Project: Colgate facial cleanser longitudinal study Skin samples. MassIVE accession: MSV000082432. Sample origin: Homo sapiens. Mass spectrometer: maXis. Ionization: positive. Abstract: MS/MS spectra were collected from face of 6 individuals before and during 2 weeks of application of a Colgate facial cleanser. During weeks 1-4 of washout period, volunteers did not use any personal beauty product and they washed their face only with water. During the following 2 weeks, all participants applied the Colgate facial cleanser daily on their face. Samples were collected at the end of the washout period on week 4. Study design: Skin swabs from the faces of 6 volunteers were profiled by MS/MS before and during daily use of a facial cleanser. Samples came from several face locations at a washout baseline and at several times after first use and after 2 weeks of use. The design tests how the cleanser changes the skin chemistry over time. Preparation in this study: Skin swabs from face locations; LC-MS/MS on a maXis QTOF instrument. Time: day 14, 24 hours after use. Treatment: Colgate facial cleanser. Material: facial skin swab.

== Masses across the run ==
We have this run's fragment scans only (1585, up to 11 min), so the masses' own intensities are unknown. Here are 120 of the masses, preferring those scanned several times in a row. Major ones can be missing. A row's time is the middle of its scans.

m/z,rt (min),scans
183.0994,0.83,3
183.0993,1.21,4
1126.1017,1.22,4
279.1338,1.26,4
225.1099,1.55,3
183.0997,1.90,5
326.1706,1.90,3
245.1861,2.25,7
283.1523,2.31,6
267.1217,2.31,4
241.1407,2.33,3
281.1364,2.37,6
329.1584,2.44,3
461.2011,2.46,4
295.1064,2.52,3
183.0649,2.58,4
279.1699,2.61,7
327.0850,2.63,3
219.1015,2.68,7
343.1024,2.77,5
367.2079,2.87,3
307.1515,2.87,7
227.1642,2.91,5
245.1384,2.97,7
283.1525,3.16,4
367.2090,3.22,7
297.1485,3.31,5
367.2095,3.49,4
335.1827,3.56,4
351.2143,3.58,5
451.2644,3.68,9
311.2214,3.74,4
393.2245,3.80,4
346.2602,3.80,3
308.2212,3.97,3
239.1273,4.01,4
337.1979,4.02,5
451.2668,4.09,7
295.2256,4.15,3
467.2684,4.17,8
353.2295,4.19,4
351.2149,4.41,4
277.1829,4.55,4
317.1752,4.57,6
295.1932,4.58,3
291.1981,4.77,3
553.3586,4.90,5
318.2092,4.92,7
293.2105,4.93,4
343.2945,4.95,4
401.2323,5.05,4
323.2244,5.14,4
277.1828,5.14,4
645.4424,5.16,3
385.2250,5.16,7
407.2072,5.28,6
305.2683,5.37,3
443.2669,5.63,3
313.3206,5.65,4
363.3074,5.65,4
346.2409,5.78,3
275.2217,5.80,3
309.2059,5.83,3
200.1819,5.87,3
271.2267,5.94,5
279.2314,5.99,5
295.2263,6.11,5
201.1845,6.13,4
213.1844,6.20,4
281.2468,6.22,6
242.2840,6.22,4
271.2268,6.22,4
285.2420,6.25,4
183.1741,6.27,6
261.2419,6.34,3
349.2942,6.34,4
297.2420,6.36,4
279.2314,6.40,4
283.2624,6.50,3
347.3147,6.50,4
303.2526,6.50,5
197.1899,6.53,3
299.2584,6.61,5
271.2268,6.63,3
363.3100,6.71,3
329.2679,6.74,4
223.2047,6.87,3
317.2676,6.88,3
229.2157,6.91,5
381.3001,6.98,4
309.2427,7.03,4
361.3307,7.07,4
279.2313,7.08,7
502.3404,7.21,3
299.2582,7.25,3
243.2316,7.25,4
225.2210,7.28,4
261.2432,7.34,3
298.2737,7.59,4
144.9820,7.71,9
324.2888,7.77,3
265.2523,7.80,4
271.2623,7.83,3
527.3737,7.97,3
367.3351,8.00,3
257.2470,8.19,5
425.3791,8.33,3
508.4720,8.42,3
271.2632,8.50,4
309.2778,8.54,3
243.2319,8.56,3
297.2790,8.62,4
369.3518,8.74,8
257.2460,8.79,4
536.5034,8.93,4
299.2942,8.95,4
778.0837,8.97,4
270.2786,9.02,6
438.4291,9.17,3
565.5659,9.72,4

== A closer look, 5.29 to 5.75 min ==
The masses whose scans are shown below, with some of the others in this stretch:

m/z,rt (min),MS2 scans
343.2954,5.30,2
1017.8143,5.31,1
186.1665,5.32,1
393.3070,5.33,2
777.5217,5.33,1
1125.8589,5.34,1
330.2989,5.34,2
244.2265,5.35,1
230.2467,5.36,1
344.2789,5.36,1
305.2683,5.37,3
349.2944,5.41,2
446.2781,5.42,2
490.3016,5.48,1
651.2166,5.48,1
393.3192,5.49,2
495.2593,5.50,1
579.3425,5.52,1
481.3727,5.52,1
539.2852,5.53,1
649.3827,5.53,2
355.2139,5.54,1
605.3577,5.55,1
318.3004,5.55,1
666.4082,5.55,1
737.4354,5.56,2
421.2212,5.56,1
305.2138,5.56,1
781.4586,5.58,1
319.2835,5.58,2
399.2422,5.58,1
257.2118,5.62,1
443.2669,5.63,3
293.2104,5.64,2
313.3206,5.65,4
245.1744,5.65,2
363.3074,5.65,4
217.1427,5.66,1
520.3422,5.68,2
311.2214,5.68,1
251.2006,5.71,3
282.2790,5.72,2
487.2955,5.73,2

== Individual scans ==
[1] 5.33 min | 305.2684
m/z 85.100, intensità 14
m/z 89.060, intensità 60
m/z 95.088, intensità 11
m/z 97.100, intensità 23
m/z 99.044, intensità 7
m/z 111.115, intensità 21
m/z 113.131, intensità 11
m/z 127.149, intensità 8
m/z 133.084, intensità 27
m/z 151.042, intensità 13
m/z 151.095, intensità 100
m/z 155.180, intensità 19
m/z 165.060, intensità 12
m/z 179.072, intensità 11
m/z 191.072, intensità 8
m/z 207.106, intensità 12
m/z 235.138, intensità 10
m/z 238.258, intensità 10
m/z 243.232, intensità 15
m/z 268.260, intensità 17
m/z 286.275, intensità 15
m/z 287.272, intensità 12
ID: C17H37O4+; most likely C17H36O4 as [M+H]+. No structure assigned. Likely class: Organooxygen compounds.
Peak formulas, by exact mass:
  85.100 C6H13+
  97.100 C7H13+
  99.044 C5H7O2+
  113.131 C8H17+ loss of C9H20O4
  127.149 C9H19+ loss of C8H18O4
  151.095 C6H15O4+ loss of C11H22
  155.180 C11H23+ loss of C6H14O4
  243.232 C15H31O2+ loss of C2H6O2
Ranked candidates for C17H36O4 [M+H]+:
  20% 2-[2-(2-undecoxyethoxy)ethoxy]ethanol, CCCCCCCCCCCOCCOCCOCCO
  6% 2-[2-[2-(3-methyldecoxy)ethoxy]ethoxy]ethanol, CCCCCCCC(C)CCOCCOCCOCCO
  4% 2-[2-(2-undecan-5-yloxyethoxy)ethoxy]ethanol, CCCCCCC(CCCC)OCCOCCOCCO
  3% 2-[2-[2-(2-methyldecoxy)ethoxy]ethoxy]ethanol, CCCCCCCCC(C)COCCOCCOCCO
  67% none of these

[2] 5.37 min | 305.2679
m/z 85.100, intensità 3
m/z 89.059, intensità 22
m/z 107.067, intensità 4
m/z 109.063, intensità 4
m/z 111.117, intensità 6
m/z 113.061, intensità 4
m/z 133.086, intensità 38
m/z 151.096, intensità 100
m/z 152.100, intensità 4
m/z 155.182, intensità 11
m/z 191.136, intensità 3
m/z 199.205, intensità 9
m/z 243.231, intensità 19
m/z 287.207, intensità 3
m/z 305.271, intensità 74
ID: C17H37O4+; most likely C17H36O4 as [M+H]+. No structure assigned. Likely class: Organooxygen compounds.
Peak formulas, by exact mass:
  111.117 C8H15+
  151.096 C6H15O4+ loss of C11H22
  199.205 C13H27O+ loss of C4H10O3
  243.231 C15H31O2+ loss of C2H6O2
  305.271 C17H37O4+ (precursor)
Ranked candidates for C17H36O4 [M+H]+:
  59% 2-[2-(2-undecoxyethoxy)ethoxy]ethanol, CCCCCCCCCCCOCCOCCOCCO
  41% none of these

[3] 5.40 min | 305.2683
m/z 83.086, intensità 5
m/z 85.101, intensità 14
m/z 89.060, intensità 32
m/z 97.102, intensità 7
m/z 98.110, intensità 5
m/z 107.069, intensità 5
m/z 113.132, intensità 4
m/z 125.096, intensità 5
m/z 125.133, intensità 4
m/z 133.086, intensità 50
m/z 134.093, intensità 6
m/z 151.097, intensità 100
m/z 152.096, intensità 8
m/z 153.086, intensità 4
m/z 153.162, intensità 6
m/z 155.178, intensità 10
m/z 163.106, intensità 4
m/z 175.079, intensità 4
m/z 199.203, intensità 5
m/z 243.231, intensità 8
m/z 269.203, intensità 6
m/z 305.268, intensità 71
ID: C17H37O4+; most likely C17H36O4 as [M+H]+. No structure assigned. Likely class: Organooxygen compounds.
Peak formulas, by exact mass:
  83.086 C6H11+
  85.101 C6H13+
  97.102 C7H13+
  107.069 C4H11O3+ loss of C13H26O
  113.132 C8H17+ loss of C9H20O4
  125.096 C8H13O+
  125.133 C9H17+
  151.097 C6H15O4+ loss of C11H22
  153.162 C11H21+
  155.178 C11H23+ loss of C6H14O4
  243.231 C15H31O2+ loss of C2H6O2
  305.268 C17H37O4+ (precursor)
Ranked candidates for C17H36O4 [M+H]+:
  59% 2-[2-(2-undecoxyethoxy)ethoxy]ethanol, CCCCCCCCCCCOCCOCCOCCO
  41% none of these

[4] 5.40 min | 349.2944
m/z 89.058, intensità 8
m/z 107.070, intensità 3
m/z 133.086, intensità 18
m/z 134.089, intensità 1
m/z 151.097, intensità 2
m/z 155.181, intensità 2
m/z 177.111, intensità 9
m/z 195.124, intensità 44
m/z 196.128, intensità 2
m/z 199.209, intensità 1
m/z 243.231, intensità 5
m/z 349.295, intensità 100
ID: C19H41O5+; most likely C19H40O5 as [M+H]+. No structure assigned. Likely class: Organooxygen compounds.
Peak formulas, by exact mass:
  107.070 C4H11O3+
  151.097 C6H15O4+ loss of C13H26O
  195.124 C8H19O5+ loss of C11H22
  243.231 C15H31O2+ loss of C4H10O3
  349.295 C19H41O5+ (precursor)
Ranked candidates for C19H40O5 [M+H]+:
  7% 2-[2-[2-(2-undecoxyethoxy)ethoxy]ethoxy]ethanol, CCCCCCCCCCCOCCOCCOCCOCCO
  6% 2-[2-[2-(2-undecan-2-yloxyethoxy)ethoxy]ethoxy]ethanol, CCCCCCCCCC(C)OCCOCCOCCOCCO
  87% none of these

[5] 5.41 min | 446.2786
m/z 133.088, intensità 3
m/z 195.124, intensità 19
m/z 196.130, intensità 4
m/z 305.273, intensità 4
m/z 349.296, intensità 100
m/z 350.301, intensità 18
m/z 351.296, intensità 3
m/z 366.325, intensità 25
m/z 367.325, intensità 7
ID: Tentatively CCCCCCCCCCCOCCOCCOCCOCCOS(=O)(=O)O or a related isomer (C19H40O8S, [M+NH4]+). Likely class: Organic sulfuric acids and derivatives.
Peak formulas, by exact mass:
  195.124 C8H19O5+
  349.296 C19H41O5+ loss of H3NO3S

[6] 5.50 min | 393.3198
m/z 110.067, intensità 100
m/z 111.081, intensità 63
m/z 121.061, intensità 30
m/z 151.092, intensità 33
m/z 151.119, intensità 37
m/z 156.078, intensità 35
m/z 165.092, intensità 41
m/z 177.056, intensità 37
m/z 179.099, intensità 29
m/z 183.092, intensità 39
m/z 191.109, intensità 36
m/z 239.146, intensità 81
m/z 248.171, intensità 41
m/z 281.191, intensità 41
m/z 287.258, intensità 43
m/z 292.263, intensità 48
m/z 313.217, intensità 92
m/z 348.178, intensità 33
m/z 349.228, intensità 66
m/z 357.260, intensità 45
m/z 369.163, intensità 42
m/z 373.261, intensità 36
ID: The ion is C21H45O6+. This scan alone may not settle the call. Much of the strong signal is not assigned to this ion.

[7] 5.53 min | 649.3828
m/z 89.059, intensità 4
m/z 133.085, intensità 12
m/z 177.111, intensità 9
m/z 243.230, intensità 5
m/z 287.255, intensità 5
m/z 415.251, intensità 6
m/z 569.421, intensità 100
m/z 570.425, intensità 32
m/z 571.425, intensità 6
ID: C29H61O13S+; most likely C29H60O13S as [M+H]+. No structure assigned. Likely class: Organic sulfuric acids and derivatives.
Peak formulas, by exact mass:
  89.059 C4H9O2+
  133.085 C6H13O3+
  177.111 C8H17O4+
  243.230 C15H31O2+
  415.251 C18H39O10+
  569.421 C29H61O10+ loss of SO3
Ranked candidates for C29H60O13S [M+H]+:
  19% CCCCCCCCCCCOCCOCCOCCOCCOCCOCCOCCOCCOCCOS(=O)(=O)O (in silico)
  81% none of these

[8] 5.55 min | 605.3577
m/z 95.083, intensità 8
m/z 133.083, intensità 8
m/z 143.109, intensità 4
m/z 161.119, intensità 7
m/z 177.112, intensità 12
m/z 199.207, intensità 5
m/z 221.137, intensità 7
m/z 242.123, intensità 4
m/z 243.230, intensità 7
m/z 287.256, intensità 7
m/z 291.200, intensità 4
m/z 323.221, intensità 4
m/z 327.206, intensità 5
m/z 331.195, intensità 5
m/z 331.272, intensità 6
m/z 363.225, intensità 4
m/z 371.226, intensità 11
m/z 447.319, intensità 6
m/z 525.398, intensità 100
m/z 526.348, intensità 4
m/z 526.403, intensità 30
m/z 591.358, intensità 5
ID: C27H57O12S+; most likely C27H56O12S as [M+H]+. No structure assigned. Likely class: Organic sulfuric acids and derivatives.
Peak formulas, by exact mass:
  177.112 C8H17O4+
  199.207 C13H27O+
  243.230 C15H31O2+
  287.256 C17H35O3+
  331.195 C17H31O4S+
  371.226 C16H35O9+
  525.398 C27H57O9+ loss of SO3
Ranked candidates for C27H56O12S [M+H]+:
  22% CCCCCCCCCCCOCCOCCOCCOCCOCCOCCOCCOCCOS(=O)(=O)O (in silico)
  78% none of these

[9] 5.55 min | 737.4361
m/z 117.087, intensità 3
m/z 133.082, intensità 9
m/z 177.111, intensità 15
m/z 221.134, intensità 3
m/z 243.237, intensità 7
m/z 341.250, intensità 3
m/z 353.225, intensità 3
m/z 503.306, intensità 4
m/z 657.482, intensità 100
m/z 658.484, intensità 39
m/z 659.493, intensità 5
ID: C33H69O15S+; most likely C33H68O15S as [M+H]+. No structure assigned.
Peak formulas, by exact mass:
  177.111 C8H17O4+
  657.482 C33H69O12+ loss of SO3
Ranked candidates for C33H68O15S [M+H]+:
  18% CCCCCCCCCCCOCCOCCOCCOCCOCCOCCOCCOCCOCCOCCOCCOS(=O)(=O)O (in silico)
  82% none of these

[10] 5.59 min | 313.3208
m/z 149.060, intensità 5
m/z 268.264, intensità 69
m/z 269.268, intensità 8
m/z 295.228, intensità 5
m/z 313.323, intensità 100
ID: C19H41N2O+; most likely C19H40N2O as [M+H]+. No structure assigned. This scan alone may not settle the call.
Peak formulas, by exact mass:
  268.264 C17H34NO+ loss of C2H7N
  313.323 C19H41N2O+ (precursor)
Ranked candidates for C19H40N2O [M+H]+:
  11% N-[3-(dimethylamino)propyl]tetradecanamide, CCCCCCCCCCCCCC(=O)NCCCN(C)C
  89% none of these

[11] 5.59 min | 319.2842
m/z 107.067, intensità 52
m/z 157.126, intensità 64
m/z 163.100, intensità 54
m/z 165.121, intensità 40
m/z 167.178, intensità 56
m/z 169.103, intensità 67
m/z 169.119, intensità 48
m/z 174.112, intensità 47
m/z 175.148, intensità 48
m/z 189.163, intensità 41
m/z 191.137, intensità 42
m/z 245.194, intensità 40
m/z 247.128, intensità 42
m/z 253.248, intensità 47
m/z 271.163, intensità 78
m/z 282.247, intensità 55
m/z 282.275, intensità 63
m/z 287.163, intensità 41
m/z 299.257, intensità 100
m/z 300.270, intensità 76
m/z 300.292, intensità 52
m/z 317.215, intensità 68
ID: The ion is C18H39O4+. This scan alone may not settle the call.

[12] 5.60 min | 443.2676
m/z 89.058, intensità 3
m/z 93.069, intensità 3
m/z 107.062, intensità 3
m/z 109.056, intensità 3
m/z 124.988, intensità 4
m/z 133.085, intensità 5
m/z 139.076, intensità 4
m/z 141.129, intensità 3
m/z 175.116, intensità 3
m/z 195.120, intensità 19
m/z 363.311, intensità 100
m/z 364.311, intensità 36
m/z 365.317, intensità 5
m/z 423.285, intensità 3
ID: Likely CCCCCCCCCCCCOCCOCCOCCOCCOS(=O)(=O)O or a close isomer (C20H42O8S, [M+H]+). Likely class: Organic sulfuric acids and derivatives.
Peak formulas, by exact mass:
  133.085 C6H13O3+
  195.120 C12H19S+
  363.311 C20H43O5+ loss of SO3

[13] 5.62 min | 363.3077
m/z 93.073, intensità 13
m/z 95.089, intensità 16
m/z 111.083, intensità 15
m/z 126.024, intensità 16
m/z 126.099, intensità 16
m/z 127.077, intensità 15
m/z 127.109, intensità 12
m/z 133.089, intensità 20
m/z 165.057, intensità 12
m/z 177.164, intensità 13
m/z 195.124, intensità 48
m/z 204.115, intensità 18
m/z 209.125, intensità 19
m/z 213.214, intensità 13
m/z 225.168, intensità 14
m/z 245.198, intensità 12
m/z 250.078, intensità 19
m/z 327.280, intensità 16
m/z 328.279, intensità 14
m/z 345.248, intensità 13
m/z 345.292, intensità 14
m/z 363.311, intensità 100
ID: Tentative composition C20H43O5+. This scan alone may not settle the call. Much of the strong signal is not assigned to this ion.

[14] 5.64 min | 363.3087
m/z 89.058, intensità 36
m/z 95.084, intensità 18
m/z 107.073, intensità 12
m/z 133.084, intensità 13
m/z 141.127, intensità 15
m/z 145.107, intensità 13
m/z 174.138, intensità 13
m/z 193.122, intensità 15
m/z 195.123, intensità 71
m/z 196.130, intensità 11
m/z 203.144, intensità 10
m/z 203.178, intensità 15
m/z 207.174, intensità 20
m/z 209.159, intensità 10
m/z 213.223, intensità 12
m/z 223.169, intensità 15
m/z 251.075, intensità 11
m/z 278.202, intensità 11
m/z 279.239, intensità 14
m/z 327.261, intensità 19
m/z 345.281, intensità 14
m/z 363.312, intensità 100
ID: The ion is C20H43O5+. This scan alone may not settle the call.

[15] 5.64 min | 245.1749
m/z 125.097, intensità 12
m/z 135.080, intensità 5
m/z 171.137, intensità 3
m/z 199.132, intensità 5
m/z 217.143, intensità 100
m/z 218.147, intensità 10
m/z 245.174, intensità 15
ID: C13H25O4+; most likely C13H24O4 as [M+H]+. No structure assigned. Likely class: Fatty Acyls. This scan alone may not settle the call.
Peak formulas, by exact mass:
  125.097 C8H13O+ loss of C5H12O3
  199.132 C11H19O3+ loss of C2H6O
  217.143 C11H21O4+ loss of C2H4
  245.174 C13H25O4+ (precursor)
Ranked candidates for C13H24O4 [M+H]+:
  11% Diethyl azelate, CCOC(=O)CCCCCCCC(=O)OCC
  5% diethyl 2-hexylpropanedioate, CCCCCCC(C(=O)OCC)C(=O)OCC
  84% none of these

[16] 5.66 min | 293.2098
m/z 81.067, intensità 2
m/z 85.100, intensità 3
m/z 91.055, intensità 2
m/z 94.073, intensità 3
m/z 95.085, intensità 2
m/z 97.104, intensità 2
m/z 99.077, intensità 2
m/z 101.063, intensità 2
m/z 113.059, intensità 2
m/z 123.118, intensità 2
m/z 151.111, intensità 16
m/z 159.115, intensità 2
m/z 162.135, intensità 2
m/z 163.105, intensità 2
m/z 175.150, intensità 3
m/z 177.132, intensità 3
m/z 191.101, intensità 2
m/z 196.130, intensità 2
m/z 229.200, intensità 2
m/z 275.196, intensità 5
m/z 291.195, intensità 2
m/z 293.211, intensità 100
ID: C18H29O3+; most likely C18H28O3 as [M+H]+. No structure assigned.

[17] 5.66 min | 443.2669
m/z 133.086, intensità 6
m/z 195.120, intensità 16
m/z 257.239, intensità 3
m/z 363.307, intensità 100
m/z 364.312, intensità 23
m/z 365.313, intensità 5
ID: Likely CCCCCCCCCCCCOCCOCCOCCOCCOS(=O)(=O)O or a close isomer (C20H42O8S, [M+H]+). Likely class: Organic sulfuric acids and derivatives.
Peak formulas, by exact mass:
  133.086 C6H13O3+
  195.120 C12H19S+
  363.307 C20H43O5+ loss of SO3

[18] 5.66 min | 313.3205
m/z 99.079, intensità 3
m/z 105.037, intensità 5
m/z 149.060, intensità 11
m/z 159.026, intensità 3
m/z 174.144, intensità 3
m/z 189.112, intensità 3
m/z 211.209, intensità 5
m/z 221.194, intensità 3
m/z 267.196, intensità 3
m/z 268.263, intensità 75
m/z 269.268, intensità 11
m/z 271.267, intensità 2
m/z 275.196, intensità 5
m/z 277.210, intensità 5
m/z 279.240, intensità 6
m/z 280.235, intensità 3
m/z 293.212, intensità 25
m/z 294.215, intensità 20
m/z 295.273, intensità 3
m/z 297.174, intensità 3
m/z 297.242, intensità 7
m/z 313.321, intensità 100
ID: C19H41N2O+; most likely C19H40N2O as [M+H]+. No structure assigned.
Peak formulas, by exact mass:
  268.263 C17H34NO+ loss of C2H7N
  313.321 C19H41N2O+ (precursor)

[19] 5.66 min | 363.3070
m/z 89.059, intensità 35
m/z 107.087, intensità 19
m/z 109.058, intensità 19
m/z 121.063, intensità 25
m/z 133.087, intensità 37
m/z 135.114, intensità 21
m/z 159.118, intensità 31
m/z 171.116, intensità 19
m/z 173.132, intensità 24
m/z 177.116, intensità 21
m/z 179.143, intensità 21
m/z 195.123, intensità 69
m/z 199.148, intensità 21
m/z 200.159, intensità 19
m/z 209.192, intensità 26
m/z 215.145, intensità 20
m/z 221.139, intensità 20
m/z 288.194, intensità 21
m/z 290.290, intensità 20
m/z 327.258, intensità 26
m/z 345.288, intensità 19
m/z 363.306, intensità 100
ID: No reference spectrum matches. Ranked ion formulas (unconfirmed): C20H43O5+ 0.14. Small ions: 89.059 C4H9O2+.

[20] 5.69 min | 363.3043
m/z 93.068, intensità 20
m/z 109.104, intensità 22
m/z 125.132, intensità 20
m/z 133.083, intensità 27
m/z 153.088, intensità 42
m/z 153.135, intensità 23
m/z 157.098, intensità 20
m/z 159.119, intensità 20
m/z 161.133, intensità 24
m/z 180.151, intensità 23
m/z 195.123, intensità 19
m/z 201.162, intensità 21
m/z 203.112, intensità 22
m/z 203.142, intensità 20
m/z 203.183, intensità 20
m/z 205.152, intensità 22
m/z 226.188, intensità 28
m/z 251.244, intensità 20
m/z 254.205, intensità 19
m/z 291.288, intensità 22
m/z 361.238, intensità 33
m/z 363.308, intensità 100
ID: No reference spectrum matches. Formula: undetermined. Small ions: 161.133 C12H17+, 125.132 C9H17+.

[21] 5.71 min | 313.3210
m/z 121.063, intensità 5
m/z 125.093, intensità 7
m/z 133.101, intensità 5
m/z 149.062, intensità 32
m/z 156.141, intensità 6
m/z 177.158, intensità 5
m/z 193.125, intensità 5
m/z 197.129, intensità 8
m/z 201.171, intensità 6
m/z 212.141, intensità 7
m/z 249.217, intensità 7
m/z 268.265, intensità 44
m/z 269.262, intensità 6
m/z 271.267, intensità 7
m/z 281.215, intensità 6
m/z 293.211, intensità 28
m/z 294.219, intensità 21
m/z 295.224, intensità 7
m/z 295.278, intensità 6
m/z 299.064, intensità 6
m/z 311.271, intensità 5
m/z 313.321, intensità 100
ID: Tentative composition C19H41N2O+. This scan alone may not settle the call.

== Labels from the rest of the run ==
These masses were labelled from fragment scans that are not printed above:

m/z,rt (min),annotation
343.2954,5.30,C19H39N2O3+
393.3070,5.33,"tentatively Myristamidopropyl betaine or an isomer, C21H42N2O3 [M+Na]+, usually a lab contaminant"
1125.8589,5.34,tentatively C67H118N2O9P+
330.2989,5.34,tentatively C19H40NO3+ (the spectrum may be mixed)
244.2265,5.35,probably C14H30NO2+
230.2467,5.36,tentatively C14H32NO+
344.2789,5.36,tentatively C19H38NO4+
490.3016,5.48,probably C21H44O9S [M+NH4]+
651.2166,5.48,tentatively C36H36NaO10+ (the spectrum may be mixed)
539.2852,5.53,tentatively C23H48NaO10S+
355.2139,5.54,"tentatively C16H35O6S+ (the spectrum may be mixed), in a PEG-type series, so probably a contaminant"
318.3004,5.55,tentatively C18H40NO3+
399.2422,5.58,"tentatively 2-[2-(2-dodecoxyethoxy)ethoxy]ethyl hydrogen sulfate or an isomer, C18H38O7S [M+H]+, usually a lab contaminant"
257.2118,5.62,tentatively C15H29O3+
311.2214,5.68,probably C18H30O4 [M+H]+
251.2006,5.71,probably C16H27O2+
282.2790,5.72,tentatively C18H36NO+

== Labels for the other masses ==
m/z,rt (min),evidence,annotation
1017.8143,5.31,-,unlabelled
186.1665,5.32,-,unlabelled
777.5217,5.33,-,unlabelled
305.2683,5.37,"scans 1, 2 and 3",probably C17H36O4 [M+H]+
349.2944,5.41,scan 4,probably C19H40O5 [M+H]+
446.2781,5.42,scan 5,"tentatively CCCCCCCCCCCOCCOCCOCCOCCOS(=O)(=O)O or an isomer, C19H40O8S [M+NH4]+, usually a lab contaminant"
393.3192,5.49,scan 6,probably C21H45O6+ (the spectrum may be mixed)
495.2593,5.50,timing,probably [M+Na]+ of the molecule that gives 490.3016 (C21H44O9S)
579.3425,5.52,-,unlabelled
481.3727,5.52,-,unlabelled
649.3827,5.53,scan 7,probably C29H60O13S [M+H]+
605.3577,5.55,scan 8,probably C27H56O12S [M+H]+
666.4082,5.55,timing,probably [M+NH4]+ of the molecule that gives 649.3827 (C29H60O13S)
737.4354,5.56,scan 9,probably C33H68O15S [M+H]+
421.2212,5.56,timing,"probably [M+Na]+ of the molecule that gives 399.2422 (C18H38O7S), usually a lab contaminant"
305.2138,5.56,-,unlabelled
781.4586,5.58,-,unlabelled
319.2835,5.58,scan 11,probably C18H39O4+
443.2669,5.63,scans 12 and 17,"likely CCCCCCCCCCCCOCCOCCOCCOCCOS(=O)(=O)O or an isomer, C20H42O8S [M+H]+, usually a lab contaminant"
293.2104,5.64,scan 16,probably C18H28O3 [M+H]+
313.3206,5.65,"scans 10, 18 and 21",probably C19H40N2O [M+H]+
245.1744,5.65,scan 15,probably C13H24O4 [M+H]+
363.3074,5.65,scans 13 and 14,tentatively C20H43O5+ (the spectrum may be mixed)
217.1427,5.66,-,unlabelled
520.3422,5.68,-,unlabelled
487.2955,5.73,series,"likely a PEG-type polymer or detergent, in a series with steps of C2H4O"

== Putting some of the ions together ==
- At 5.48 min, 2 masses probably come from one molecule, C21H44O9S: 490.3016 [M+NH4]+ and 495.2593 [M+Na]+.
- At 5.53 min, 2 masses probably come from one molecule, C29H60O13S: 649.3827 [M+H]+ and 666.4082 [M+NH4]+.
- At 5.58 min, 2 masses probably come from one molecule, tentatively 2-[2-(2-dodecoxyethoxy)ethoxy]ethyl hydrogen sulfate or an isomer (C18H38O7S), usually a lab contaminant: 399.2422 [M+H]+ and 421.2212 [M+Na]+.